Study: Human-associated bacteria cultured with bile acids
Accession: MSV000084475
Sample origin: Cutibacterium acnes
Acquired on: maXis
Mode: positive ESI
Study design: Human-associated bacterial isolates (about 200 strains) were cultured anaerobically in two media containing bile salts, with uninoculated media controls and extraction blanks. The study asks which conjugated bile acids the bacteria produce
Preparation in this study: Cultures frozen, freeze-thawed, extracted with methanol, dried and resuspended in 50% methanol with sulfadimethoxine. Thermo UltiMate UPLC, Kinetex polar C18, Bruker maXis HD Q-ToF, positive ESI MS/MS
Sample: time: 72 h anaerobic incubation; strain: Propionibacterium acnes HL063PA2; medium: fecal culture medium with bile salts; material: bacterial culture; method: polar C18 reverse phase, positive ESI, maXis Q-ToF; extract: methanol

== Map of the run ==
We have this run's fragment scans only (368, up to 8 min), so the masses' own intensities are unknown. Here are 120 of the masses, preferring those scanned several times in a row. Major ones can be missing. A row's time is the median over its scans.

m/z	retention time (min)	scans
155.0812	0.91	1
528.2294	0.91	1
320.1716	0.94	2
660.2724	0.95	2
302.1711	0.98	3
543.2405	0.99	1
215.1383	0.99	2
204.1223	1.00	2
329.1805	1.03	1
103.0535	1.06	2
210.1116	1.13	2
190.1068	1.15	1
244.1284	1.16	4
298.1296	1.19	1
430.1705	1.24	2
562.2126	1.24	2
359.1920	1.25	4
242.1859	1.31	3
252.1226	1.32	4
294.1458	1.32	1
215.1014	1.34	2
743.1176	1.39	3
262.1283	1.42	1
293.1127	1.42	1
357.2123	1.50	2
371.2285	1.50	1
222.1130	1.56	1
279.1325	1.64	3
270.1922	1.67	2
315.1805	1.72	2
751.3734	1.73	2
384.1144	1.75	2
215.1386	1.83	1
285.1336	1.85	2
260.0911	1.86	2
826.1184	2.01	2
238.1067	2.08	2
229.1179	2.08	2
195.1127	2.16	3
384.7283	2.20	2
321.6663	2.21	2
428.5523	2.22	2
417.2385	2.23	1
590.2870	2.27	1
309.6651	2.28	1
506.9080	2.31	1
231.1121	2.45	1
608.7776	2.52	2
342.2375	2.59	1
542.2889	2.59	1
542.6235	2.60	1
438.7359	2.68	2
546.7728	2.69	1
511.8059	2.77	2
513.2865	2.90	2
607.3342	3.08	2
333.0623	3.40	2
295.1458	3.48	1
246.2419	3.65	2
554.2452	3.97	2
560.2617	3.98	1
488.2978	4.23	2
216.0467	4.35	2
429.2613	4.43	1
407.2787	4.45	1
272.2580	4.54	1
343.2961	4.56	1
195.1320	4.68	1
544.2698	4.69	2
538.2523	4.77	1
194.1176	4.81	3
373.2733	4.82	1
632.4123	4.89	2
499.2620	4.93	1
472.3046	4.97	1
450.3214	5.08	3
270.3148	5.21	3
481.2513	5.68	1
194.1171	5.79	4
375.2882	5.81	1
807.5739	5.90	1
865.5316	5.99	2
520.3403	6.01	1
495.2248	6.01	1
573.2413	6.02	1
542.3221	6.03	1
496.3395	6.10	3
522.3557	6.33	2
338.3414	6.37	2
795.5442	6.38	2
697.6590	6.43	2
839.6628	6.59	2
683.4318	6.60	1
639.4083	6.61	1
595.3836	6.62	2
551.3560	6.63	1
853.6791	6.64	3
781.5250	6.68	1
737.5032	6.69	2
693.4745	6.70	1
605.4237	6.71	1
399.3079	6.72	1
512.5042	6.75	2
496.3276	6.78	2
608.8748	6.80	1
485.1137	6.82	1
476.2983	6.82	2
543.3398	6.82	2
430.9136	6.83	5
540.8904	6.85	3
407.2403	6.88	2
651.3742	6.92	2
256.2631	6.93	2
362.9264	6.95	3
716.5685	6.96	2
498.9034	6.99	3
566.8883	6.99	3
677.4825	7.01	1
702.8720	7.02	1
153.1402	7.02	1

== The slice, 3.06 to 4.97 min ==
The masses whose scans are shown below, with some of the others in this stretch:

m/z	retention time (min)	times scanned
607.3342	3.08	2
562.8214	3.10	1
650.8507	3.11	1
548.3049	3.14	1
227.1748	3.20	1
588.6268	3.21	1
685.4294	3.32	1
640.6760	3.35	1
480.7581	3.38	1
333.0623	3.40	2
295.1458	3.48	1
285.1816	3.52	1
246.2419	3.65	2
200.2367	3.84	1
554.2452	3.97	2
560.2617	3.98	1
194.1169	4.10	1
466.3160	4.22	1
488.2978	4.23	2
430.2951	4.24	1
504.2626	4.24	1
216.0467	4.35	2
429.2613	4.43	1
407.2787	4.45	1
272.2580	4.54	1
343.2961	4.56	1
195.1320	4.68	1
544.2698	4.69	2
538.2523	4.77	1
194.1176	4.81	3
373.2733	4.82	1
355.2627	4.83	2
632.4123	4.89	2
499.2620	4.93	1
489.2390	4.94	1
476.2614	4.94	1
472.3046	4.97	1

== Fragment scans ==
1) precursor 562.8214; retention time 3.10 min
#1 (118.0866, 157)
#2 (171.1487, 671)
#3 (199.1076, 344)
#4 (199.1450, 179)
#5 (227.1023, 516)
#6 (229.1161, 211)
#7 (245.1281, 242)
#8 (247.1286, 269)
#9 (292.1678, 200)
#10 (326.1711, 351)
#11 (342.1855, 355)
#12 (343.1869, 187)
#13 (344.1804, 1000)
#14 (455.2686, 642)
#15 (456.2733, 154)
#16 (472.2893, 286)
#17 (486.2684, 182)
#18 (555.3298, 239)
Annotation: Small ions: 171.1487 C9H19N2O+.

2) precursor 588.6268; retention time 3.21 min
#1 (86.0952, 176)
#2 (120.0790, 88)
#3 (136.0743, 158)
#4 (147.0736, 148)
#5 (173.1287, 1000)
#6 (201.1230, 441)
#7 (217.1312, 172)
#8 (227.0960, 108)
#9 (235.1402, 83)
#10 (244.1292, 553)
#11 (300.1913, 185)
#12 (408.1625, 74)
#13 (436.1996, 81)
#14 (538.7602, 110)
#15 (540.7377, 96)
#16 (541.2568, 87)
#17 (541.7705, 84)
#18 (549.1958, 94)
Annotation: Unknown.

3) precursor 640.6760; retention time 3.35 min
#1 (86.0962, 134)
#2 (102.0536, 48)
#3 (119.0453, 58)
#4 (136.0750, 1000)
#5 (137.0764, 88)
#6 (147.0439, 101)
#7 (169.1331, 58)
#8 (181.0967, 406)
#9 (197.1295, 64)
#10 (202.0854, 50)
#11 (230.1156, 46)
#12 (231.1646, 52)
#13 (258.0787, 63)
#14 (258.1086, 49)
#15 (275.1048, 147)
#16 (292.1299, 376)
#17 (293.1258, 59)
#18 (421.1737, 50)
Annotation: Small ions: 169.1331 C9H17N2O+, 136.0750 C8H10NO+, 86.0962 C5H12N+. Often a marker: 136.0750 (tyrosine immonium); isomers are possible.

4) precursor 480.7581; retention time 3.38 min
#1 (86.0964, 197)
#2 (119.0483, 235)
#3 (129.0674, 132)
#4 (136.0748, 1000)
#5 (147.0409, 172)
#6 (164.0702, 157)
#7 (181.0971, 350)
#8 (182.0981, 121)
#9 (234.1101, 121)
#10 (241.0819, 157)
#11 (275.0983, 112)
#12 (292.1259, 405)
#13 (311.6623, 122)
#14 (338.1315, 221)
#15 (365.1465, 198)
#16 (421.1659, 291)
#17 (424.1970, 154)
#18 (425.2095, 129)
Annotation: Small ions: 136.0748 C8H10NO+, 86.0964 C5H12N+. Often a marker: 136.0748 (tyrosine immonium), 86.0964 (leucine or isoleucine immonium); isomers are possible.

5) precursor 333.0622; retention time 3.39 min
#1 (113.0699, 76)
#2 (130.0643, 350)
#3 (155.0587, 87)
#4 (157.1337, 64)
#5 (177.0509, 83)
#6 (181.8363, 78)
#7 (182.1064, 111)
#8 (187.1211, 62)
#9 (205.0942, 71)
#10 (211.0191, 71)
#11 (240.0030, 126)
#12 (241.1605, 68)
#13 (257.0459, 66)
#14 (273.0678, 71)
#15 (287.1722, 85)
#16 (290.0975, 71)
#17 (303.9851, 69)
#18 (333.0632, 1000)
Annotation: Small ions: 130.0643 C9H8N+, 113.0699 C5H9N2O+. Often a marker: 130.0643 (indole methylene); isomers are possible.

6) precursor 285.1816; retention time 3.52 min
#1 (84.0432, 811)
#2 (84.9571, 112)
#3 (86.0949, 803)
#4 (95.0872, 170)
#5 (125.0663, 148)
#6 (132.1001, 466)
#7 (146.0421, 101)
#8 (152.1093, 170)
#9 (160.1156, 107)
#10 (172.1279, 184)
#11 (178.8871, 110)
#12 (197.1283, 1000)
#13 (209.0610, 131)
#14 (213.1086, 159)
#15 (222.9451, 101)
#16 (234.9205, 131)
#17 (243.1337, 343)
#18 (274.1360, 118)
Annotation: Tentative composition C14H25N2O4+. A better scan would help confirm this. Some main peaks are unassigned, so the spectrum may be mixed.

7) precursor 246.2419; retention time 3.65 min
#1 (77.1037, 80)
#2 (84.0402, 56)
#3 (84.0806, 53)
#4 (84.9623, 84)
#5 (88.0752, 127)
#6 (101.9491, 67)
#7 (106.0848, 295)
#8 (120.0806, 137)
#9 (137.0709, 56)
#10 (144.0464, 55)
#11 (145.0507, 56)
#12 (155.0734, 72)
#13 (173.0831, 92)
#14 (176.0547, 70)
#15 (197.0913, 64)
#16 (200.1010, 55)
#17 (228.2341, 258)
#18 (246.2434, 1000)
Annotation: Small ions: 88.0752 C4H10NO+.

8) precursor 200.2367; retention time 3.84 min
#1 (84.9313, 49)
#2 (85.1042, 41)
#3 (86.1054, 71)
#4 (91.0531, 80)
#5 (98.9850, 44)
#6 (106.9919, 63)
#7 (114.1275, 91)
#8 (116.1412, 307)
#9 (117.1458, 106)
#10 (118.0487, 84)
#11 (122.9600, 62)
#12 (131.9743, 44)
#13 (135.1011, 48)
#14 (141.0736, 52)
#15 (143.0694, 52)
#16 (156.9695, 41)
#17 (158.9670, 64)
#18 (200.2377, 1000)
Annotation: Small ions: 114.1275 C7H16N+.

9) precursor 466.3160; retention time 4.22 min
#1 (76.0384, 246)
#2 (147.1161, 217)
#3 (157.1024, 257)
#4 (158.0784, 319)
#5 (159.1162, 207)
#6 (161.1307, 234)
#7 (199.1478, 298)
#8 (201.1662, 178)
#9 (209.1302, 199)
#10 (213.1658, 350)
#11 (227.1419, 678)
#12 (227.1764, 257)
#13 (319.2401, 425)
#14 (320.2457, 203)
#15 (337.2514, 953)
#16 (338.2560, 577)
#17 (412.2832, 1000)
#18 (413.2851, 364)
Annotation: Likely glycocholic acid, CC(CCC(=O)NCC(=O)O)C1CCC2C3C(O)CC4CC(O)CCC4(C)C3CC(O)C12C (C26H43NO6, [M+H]+).

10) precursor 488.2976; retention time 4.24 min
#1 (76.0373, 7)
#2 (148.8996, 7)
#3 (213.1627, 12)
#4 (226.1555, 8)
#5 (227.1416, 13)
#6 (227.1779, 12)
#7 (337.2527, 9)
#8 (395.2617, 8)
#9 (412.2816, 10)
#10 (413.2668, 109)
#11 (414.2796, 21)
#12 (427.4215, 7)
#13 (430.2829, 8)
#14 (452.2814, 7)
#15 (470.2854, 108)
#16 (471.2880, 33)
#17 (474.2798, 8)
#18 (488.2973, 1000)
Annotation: Appears at about the same time as scan 9, and the two masses fit one molecule, C26H43NO6, as [M+H]+ there and [M+Na]+ here. The ion is then C26H43NNaO6+.
Peak assignments:
  213.1627 C16H21+
  226.1555 C14H21NNa+
  227.1416 C16H19O+
  227.1779 C17H23+
  412.2816 C26H38NO3+
  413.2668 C26H37O4+
  470.2854 C26H41NNaO5+ (loss of H2O)
  474.2798 C25H41NNaO6+ (loss of CH2)
  488.2973 precursor
Ranked candidates for C26H43NO6 [M+Na]+:
  CC(CCC(=O)NCC(=O)O)C1CCC2C3CC(O)C4CC(O)CCC4(C)C3CC(O)C12C (4%)
  CC(CCC(=O)NCC(=O)O)C1CCC2C3(O)CCC4CC(O)CCC4(C)C3CC(O)C12C (3%)
  glycohyocholic acid, CC(CCC(=O)NCC(=O)O)C1CCC2C3C(O)C(O)C4CC(O)CCC4(C)C3CCC12C (3%)
  something else (90%)

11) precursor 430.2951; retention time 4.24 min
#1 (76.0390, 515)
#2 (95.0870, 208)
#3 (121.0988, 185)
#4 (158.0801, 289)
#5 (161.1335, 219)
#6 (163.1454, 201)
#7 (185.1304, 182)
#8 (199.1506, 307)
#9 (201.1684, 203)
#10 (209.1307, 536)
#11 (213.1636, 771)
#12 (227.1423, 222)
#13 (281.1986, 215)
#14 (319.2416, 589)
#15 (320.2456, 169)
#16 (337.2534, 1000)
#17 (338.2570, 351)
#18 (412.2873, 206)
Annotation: Appears at about the same time as scan 9, and the two masses fit one molecule, C26H43NO6, as [M+H]+ there and [M+H-2H2O]+ here. So this ion is probably C26H40NO4+.

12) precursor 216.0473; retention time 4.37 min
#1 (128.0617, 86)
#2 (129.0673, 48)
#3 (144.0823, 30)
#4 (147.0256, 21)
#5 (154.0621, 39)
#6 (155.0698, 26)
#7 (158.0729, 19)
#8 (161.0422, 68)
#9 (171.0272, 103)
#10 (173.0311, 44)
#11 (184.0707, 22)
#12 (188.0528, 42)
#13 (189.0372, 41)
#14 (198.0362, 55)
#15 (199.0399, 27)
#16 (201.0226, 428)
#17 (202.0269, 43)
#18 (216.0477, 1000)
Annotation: Ion C12H10NOS+, likely [M+H]+ of C12H9NOS; structure open. A better scan would help confirm this. Confidence 0.75.
Peak assignments:
  128.0617 C10H8+•
  147.0256 C9H7S+ (loss of C3H3NO)
  198.0362 C12H8NS+ (loss of H2O)
  201.0226 C11H7NOS+•
  216.0477 precursor

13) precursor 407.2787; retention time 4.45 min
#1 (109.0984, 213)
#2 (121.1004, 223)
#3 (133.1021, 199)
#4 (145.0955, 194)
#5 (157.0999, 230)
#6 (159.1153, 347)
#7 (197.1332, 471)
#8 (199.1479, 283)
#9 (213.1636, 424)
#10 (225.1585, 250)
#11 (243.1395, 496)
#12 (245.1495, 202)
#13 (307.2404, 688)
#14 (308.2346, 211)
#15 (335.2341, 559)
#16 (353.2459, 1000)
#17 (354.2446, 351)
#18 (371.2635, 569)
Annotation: Ion formula C24H39O5+; adduct and structure open. A better scan would help confirm this.

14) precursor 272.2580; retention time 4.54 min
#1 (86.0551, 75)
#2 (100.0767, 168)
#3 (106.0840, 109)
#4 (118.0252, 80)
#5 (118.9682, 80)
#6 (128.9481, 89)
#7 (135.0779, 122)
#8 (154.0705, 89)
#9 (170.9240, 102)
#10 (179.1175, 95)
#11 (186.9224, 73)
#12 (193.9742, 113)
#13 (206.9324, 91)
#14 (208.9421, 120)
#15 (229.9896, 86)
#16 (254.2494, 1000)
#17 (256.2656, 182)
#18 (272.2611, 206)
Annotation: Tentative composition C16H34NO2+.

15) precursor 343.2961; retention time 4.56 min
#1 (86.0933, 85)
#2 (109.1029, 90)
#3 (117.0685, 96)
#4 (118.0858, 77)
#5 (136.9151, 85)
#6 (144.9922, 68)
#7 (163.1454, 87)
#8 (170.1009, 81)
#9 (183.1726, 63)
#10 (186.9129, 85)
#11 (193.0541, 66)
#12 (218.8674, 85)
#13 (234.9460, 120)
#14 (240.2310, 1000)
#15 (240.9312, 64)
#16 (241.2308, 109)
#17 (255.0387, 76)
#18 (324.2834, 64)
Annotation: Tentative composition C19H39N2O3+. Confidence 0.84.
Peak assignments:
  117.0685 C9H9+
  118.0858 C5H12NO2+
  183.1726 C12H23O+
  240.2310 C15H30NO+

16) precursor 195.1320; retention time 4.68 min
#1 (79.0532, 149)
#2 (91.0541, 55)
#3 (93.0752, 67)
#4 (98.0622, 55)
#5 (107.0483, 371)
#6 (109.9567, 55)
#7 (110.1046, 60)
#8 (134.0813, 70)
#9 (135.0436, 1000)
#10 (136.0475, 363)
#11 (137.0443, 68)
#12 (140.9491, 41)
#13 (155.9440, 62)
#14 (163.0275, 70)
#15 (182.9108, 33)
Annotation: No confident match or formula.

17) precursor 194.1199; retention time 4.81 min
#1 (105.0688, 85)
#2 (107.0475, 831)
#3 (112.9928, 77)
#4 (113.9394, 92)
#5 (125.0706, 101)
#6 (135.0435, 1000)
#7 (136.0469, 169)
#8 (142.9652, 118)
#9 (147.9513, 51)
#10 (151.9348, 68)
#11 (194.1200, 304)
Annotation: Unassigned.

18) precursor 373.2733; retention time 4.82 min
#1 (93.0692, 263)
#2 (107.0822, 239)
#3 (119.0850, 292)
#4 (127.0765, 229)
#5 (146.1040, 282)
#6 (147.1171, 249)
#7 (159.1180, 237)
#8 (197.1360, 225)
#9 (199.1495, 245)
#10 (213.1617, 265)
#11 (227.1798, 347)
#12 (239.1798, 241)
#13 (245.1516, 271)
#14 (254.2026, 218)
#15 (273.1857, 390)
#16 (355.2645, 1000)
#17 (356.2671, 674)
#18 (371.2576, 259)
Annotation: Ion formula C24H37O3+; adduct and structure open.

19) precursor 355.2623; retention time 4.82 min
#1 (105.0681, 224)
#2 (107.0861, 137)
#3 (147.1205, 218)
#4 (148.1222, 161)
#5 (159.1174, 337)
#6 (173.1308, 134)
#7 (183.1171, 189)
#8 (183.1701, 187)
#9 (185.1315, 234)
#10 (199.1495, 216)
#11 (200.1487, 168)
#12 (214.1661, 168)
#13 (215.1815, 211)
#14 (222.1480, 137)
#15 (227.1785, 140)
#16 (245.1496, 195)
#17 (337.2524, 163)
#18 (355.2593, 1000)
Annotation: Tentative composition C24H35O2+.

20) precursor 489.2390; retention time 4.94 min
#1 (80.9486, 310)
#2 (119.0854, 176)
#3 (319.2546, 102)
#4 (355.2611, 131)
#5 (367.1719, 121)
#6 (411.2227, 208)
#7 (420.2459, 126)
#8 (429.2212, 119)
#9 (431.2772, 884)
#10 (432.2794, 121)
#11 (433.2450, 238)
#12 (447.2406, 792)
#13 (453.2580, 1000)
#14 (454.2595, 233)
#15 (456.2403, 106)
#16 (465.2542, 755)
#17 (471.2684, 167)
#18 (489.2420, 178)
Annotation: Small ions: 119.0854 C9H11+.

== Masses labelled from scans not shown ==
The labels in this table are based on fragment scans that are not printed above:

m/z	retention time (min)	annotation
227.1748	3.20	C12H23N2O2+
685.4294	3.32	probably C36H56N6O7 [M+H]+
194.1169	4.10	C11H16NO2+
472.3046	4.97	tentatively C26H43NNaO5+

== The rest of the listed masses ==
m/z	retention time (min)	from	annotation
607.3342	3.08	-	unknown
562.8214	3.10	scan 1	unknown
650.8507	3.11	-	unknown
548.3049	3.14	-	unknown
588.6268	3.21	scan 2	unknown
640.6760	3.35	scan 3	unknown
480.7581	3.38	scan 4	unknown
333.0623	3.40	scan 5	unknown
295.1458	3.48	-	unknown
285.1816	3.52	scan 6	tentatively C14H25N2O4+ (the spectrum may be mixed)
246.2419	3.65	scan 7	unknown
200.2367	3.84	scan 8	unknown
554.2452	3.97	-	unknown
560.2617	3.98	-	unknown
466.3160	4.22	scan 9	likely glycocholic acid, C26H43NO6 [M+H]+
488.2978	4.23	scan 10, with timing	probably [M+Na]+ of the molecule that gives 466.3160 (likely glycocholic acid)
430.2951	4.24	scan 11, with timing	probably [M+H-2H2O]+ of the molecule that gives 466.3160 (likely glycocholic acid)
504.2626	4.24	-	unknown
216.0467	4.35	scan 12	probably C12H9NOS [M+H]+
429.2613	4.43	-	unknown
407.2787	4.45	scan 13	probably C24H39O5+
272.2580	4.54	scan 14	tentatively C16H34NO2+
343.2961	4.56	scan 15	tentatively C19H39N2O3+
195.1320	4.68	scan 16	unknown
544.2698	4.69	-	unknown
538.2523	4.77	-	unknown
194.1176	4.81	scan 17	unknown
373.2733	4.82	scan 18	probably C24H37O3+
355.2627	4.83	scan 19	tentatively C24H35O2+
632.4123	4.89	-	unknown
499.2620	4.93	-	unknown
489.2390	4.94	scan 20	unknown
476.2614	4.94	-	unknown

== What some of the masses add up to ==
- At 4.22 min, 3 masses probably come from one molecule, likely glycocholic acid (C26H43NO6): 466.3160 [M+H]+, 488.2978 [M+Na]+ and 430.2951 [M+H-2H2O]+.